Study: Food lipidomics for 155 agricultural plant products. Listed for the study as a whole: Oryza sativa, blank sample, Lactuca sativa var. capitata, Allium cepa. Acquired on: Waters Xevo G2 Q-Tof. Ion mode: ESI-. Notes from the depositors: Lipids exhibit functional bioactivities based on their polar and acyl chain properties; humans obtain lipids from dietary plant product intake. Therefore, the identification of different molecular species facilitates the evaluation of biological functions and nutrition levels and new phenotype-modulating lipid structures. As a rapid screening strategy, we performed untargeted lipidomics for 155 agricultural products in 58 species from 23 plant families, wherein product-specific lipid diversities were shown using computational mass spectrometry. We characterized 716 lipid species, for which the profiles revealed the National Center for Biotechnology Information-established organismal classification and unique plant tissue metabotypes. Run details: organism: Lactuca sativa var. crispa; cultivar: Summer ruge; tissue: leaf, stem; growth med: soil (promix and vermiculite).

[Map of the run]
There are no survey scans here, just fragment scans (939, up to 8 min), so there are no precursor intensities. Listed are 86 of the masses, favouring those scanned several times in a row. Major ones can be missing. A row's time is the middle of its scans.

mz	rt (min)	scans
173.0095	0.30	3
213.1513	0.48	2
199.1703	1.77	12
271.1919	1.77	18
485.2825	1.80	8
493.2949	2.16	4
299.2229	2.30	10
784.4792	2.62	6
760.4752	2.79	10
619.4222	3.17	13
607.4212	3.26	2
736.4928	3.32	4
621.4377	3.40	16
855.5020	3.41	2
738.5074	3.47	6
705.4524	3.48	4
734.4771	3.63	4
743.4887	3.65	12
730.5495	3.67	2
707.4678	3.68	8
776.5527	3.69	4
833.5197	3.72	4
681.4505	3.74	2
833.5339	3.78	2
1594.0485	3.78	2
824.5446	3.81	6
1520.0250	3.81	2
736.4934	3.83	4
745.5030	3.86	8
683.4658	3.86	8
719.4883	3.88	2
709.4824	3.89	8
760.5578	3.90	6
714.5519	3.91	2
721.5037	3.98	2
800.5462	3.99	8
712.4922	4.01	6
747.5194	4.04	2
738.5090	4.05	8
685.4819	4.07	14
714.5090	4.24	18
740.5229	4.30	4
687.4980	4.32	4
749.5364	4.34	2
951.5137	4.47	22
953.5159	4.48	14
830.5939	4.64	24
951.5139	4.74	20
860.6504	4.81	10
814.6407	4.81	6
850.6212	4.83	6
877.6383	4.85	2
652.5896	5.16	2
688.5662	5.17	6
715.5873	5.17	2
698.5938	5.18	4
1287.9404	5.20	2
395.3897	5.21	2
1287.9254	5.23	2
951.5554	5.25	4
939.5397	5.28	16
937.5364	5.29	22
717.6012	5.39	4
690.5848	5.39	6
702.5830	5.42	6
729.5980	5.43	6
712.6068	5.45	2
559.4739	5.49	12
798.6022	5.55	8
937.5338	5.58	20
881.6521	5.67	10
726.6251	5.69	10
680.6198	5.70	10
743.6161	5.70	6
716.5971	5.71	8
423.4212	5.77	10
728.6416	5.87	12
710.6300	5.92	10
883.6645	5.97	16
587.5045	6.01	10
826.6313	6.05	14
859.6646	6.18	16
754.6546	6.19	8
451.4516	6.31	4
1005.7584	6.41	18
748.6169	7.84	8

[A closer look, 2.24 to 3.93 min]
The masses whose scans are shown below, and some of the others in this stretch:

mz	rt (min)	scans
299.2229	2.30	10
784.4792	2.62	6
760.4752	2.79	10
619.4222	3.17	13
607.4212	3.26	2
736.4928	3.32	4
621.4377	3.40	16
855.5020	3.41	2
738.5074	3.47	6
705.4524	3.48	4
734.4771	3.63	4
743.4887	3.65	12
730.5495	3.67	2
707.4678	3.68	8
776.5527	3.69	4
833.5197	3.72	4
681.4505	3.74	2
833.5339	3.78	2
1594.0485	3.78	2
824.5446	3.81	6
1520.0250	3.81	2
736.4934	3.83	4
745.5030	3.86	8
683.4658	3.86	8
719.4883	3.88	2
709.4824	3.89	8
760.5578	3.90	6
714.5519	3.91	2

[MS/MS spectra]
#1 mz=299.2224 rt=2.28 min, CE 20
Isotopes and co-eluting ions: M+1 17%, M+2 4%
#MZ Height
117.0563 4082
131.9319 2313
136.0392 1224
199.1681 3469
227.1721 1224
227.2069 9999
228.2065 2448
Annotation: Tentative composition C17H31O4-. Some main peaks are unassigned, so the spectrum may be mixed.

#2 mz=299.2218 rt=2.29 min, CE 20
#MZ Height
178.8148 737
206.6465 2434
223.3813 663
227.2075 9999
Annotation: Composition C17H31O4-; not identified further. A better scan would help confirm this. Some main peaks are unassigned, so the spectrum may be mixed.

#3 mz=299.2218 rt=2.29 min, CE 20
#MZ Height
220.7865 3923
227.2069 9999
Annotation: Composition C17H31O4-; not identified further. A better scan would help confirm this. Some main peaks are unassigned, so the spectrum may be mixed.

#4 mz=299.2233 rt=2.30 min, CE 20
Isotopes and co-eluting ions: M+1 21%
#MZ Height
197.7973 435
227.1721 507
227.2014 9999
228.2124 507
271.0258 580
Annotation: C17H31O4-; most likely C17H32O4 as [M-H]-. No structure assigned.
Fragment ions: 227.2014 C14H27O2- (C3H4O2 lost)

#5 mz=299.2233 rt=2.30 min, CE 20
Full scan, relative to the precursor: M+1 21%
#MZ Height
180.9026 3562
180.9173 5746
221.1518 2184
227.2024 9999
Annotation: C17H31O4-; most likely C17H32O4 as [M-H]-. No structure assigned. Some main peaks are unassigned, so the spectrum may be mixed.

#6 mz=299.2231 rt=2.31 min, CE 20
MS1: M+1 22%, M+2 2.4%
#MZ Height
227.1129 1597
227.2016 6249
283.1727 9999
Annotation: Tentative composition C17H31O4-. Some main peaks are unassigned, so the spectrum may be mixed.

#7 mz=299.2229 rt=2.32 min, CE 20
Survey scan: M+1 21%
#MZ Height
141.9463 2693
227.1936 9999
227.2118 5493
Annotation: Tentative composition C17H31O4-. Some main peaks are unassigned, so the spectrum may be mixed.

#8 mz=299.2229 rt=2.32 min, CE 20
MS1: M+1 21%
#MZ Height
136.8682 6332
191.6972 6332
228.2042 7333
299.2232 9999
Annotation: Tentative composition C17H31O4-. A better scan would help confirm this. Some main peaks are unassigned, so the spectrum may be mixed.

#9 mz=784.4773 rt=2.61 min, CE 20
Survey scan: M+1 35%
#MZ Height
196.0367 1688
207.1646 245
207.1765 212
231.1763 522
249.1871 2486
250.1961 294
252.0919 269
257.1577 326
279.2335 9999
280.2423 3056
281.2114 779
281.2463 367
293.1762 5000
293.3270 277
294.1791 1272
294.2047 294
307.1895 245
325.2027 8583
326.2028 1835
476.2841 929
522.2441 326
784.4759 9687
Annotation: C41H71NO11P-; most likely C41H72NO11P as [M-H]-. No structure assigned. Class: Glycerophospholipids.
Candidates for C41H72NO11P [M-H]-, with the chance of each: CCCCCC=CCC=CCCCCCCCC(=O)OCC(COP(=O)(O)OCCN)OC(=O)CC=CCC1C(O)CC(O)C1C=CC(O)CCCCC 18% | CCCCCC=CCC=CCCCCCCCC(=O)OC(COC(=O)CC=CCC1C(O)CC(O)C1C=CC(O)CCCCC)COP(=O)(O)OCCN 8% | not listed 74%
Fragment ions: 784.4759 precursor | 325.2027 C18H29O5- | 293.1762 C17H25O4- | 281.2114 C17H29O3- | 279.2335 C18H31O2- | 249.1871 C16H25O2- | 231.1763 C16H23O- | 196.0367 C5H11NO5P-

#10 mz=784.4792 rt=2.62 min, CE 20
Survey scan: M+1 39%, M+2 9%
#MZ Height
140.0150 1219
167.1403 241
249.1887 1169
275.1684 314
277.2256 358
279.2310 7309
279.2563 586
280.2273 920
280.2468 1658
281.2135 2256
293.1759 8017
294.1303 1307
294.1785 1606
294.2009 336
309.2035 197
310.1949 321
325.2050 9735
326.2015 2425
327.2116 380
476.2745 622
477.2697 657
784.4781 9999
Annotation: C41H71NO11P-; most likely C41H72NO11P as [M-H]-. No structure assigned. Class: Glycerophospholipids.
Candidates for C41H72NO11P [M-H]-, with the chance of each: CCCCCC=CCC=CCCCCCCCC(=O)OCC(COP(=O)(O)OCCN)OC(=O)CC=CCC1C(O)CC(O)C1C=CC(O)CCCCC 18% | CCCCCC=CCC=CCCCCCCCC(=O)OC(COC(=O)CC=CCC1C(O)CC(O)C1C=CC(O)CCCCC)COP(=O)(O)OCCN 8% | not listed 74%
Fragment ions: 784.4781 precursor | 294.1303 C22H16N- | 293.1759 C17H25O4- | 281.2135 C17H29O3- | 280.2273 C17H30NO2- | 279.2310 C18H31O2-

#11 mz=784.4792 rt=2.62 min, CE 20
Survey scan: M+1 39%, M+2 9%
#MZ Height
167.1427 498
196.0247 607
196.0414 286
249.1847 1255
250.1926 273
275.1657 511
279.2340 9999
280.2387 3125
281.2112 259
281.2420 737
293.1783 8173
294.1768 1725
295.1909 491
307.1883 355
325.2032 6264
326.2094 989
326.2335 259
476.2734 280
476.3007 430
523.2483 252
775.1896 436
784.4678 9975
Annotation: C41H71NO11P-; most likely C41H72NO11P as [M-H]-. No structure assigned. Class: Glycerophospholipids.
Candidates for C41H72NO11P [M-H]-, with the chance of each: CCCCCC=CCC=CCCCCCCCC(=O)OCC(COP(=O)(O)OCCN)OC(=O)CC=CCC1C(O)CC(O)C1C=CC(O)CCCCC 18% | CCCCCC=CCC=CCCCCCCCC(=O)OC(COC(=O)CC=CCC1C(O)CC(O)C1C=CC(O)CCCCC)COP(=O)(O)OCCN 8% | not listed 74%
Fragment ions: 784.4678 precursor | 325.2032 C18H29O5- | 295.1909 C17H27O4- | 279.2340 C18H31O2- | 275.1657 C17H23O3- | 249.1847 C16H25O2- | 196.0247 C8H6NO5- | 167.1427 C11H19O-

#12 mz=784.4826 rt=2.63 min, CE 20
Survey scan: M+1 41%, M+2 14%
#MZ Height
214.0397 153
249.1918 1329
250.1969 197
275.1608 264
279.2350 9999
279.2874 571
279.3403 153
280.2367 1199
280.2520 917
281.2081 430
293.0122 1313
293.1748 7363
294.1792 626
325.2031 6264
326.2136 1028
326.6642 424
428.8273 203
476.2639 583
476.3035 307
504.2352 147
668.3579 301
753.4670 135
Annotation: C41H71NO11P-; most likely C41H72NO11P as [M-H]-. No structure assigned. Class: Glycerophospholipids.
Candidates for C41H72NO11P [M-H]-, with the chance of each: CCCCCC=CCC=CCCCCCCCC(=O)OCC(COP(=O)(O)OCCN)OC(=O)CC=CCC1C(O)CC(O)C1C=CC(O)CCCCC 18% | CCCCCC=CCC=CCCCCCCCC(=O)OC(COC(=O)CC=CCC1C(O)CC(O)C1C=CC(O)CCCCC)COP(=O)(O)OCCN 8% | not listed 74%
Fragment ions: 326.2136 C21H28NO2- | 325.2031 C18H29O5- | 293.1748 C17H25O4- | 279.2350 C18H31O2-

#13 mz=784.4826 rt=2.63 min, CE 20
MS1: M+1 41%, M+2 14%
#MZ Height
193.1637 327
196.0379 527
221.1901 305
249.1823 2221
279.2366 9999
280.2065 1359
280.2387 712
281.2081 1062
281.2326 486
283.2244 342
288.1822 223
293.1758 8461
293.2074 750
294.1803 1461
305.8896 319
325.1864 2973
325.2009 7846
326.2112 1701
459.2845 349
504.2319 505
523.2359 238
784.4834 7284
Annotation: C41H71NO11P-; most likely C41H72NO11P as [M-H]-. No structure assigned. Class: Glycerophospholipids.
Candidates for C41H72NO11P [M-H]-, with the chance of each: CCCCCC=CCC=CCCCCCCCC(=O)OCC(COP(=O)(O)OCCN)OC(=O)CC=CCC1C(O)CC(O)C1C=CC(O)CCCCC 18% | CCCCCC=CCC=CCCCCCCCC(=O)OC(COC(=O)CC=CCC1C(O)CC(O)C1C=CC(O)CCCCC)COP(=O)(O)OCCN 8% | not listed 74%
Fragment ions: 784.4834 precursor | 325.2009 C18H29O5- | 325.1864 C14H29O8- | 293.1758 C17H25O4- | 196.0379 C5H11NO5P-

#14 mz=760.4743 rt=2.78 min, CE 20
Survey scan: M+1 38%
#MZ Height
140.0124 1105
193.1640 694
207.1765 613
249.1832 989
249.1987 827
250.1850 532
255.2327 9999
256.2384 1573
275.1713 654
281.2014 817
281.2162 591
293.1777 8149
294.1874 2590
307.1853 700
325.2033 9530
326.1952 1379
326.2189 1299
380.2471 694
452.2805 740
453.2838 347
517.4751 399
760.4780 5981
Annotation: C39H71NO11P-; most likely C39H72NO11P as [M-H]-. No structure assigned.
Fragment ions: 760.4780 precursor | 452.2805 C21H43NO7P- | 380.2471 C21H34NO5- | 326.2189 C14H32NO7- | 326.1952 C17H28NO5- | 325.2033 C18H29O5- | 294.1874 C20H24NO- | 293.1777 C17H25O4- | 255.2327 C16H31O2- | 207.1765 C14H23O- | 140.0124 C2H7NO4P-

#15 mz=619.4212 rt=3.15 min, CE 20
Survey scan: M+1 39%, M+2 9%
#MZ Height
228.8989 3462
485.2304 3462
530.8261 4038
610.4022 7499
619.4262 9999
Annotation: Tentative composition C36H59O8-. Some main peaks are unassigned, so the spectrum may be mixed.

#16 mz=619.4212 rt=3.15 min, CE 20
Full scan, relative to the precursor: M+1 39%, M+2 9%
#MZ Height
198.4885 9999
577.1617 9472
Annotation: Tentative composition C36H59O8-. A better scan would help confirm this. Some main peaks are unassigned, so the spectrum may be mixed.

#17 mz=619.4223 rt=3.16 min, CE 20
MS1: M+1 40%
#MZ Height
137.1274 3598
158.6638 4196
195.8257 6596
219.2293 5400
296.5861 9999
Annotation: Tentative composition C36H59O8-. A better scan would help confirm this. Some main peaks are unassigned, so the spectrum may be mixed.

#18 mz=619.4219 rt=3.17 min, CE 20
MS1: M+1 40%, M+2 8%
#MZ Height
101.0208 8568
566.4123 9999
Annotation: Tentative composition C36H59O8-. A better scan would help confirm this. Some main peaks are unassigned, so the spectrum may be mixed.

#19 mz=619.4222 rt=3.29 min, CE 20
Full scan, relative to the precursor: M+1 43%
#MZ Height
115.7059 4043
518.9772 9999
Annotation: Tentative composition C36H59O8-. A better scan would help confirm this. Some main peaks are unassigned, so the spectrum may be mixed.

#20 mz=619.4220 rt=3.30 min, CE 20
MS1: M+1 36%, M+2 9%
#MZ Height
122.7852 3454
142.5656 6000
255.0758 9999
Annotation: Tentative composition C36H59O8-. A better scan would help confirm this. Some main peaks are unassigned, so the spectrum may be mixed.

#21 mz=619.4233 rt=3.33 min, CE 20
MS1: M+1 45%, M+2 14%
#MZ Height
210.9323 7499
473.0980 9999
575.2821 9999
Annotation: Tentative composition C36H59O8-. A better scan would help confirm this. Some main peaks are unassigned, so the spectrum may be mixed.

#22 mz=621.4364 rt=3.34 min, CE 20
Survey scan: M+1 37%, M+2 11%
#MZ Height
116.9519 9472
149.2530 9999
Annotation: Tentative composition C36H61O8-. A better scan would help confirm this. Some main peaks are unassigned, so the spectrum may be mixed.

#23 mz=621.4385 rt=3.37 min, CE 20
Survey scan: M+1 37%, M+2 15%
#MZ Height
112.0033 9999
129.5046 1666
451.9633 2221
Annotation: Tentative composition C36H61O8-. A better scan would help confirm this. Some main peaks are unassigned, so the spectrum may be mixed.

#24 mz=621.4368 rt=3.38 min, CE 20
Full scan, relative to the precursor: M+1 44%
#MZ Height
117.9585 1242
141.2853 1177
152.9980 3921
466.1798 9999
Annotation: Tentative composition C36H61O8-. A better scan would help confirm this. Some main peaks are unassigned, so the spectrum may be mixed.

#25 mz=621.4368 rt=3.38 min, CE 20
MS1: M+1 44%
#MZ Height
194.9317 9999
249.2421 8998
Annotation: Tentative composition C36H61O8-. A better scan would help confirm this. Some main peaks are unassigned, so the spectrum may be mixed.

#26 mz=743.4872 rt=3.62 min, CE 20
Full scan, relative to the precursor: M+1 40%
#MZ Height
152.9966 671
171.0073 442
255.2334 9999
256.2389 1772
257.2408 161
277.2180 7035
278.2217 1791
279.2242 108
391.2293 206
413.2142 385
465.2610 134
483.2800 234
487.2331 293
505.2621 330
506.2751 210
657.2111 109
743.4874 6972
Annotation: [M-H]- of PG 16:0_18:3, C40H73O10P (rule-based lipid annotation).
Fragment ions: 743.4874 precursor | 277.2180 C18H29O2- | 255.2334 C16H31O2- | 152.9966 C3H6O5P-

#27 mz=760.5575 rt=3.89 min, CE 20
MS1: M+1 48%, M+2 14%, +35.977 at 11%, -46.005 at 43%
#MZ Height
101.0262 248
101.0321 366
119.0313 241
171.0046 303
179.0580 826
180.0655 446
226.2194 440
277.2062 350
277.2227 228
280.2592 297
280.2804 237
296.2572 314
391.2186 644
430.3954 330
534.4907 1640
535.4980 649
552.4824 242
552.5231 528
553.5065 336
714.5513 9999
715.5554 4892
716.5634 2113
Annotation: Composition C41H78NO11-; not identified further.
Fragment ions: 716.5634 C40H78NO9- (CO2 lost) | 714.5513 C40H76NO9- (CH2O2 lost) | 534.4907 C34H64NO3- | 226.2194 C14H28NO- | 180.0655 C9H10NO3-

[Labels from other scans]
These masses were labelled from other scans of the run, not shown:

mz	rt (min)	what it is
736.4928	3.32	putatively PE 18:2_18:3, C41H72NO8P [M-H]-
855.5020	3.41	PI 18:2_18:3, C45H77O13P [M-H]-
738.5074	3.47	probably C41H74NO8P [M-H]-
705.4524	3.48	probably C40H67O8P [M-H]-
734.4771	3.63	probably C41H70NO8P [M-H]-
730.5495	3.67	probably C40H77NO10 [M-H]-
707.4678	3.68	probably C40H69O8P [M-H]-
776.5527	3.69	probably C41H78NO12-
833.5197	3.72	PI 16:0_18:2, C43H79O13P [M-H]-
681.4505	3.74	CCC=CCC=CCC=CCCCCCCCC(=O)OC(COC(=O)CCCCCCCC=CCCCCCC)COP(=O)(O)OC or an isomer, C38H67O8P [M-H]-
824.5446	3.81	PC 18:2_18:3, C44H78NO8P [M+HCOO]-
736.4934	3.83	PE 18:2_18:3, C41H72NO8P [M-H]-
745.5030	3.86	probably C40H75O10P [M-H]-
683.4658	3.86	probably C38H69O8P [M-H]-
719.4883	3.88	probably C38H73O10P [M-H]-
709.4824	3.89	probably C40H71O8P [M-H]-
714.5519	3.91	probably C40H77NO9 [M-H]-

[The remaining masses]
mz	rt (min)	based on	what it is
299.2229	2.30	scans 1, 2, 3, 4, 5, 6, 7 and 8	probably C17H32O4 [M-H]-
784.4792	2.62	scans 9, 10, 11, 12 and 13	probably C41H72NO11P [M-H]-
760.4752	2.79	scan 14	probably C39H72NO11P [M-H]-
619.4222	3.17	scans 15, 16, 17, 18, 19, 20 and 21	tentatively C36H59O8- (the spectrum may be mixed)
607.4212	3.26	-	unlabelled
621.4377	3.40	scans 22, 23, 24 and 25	tentatively C36H61O8- (the spectrum may be mixed)
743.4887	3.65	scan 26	PG 16:0_18:3 or its isomer BMP, C40H73O10P [M-H]-
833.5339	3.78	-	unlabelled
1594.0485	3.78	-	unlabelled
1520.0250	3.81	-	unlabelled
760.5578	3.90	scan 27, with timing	probably [M+HCOO]- of the molecule that gives 714.5519 (C40H77NO9)

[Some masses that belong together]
- At 3.91 min, 2 masses probably come from one molecule, C40H77NO9: 714.5519 [M-H]- and 760.5578 [M+HCOO]-.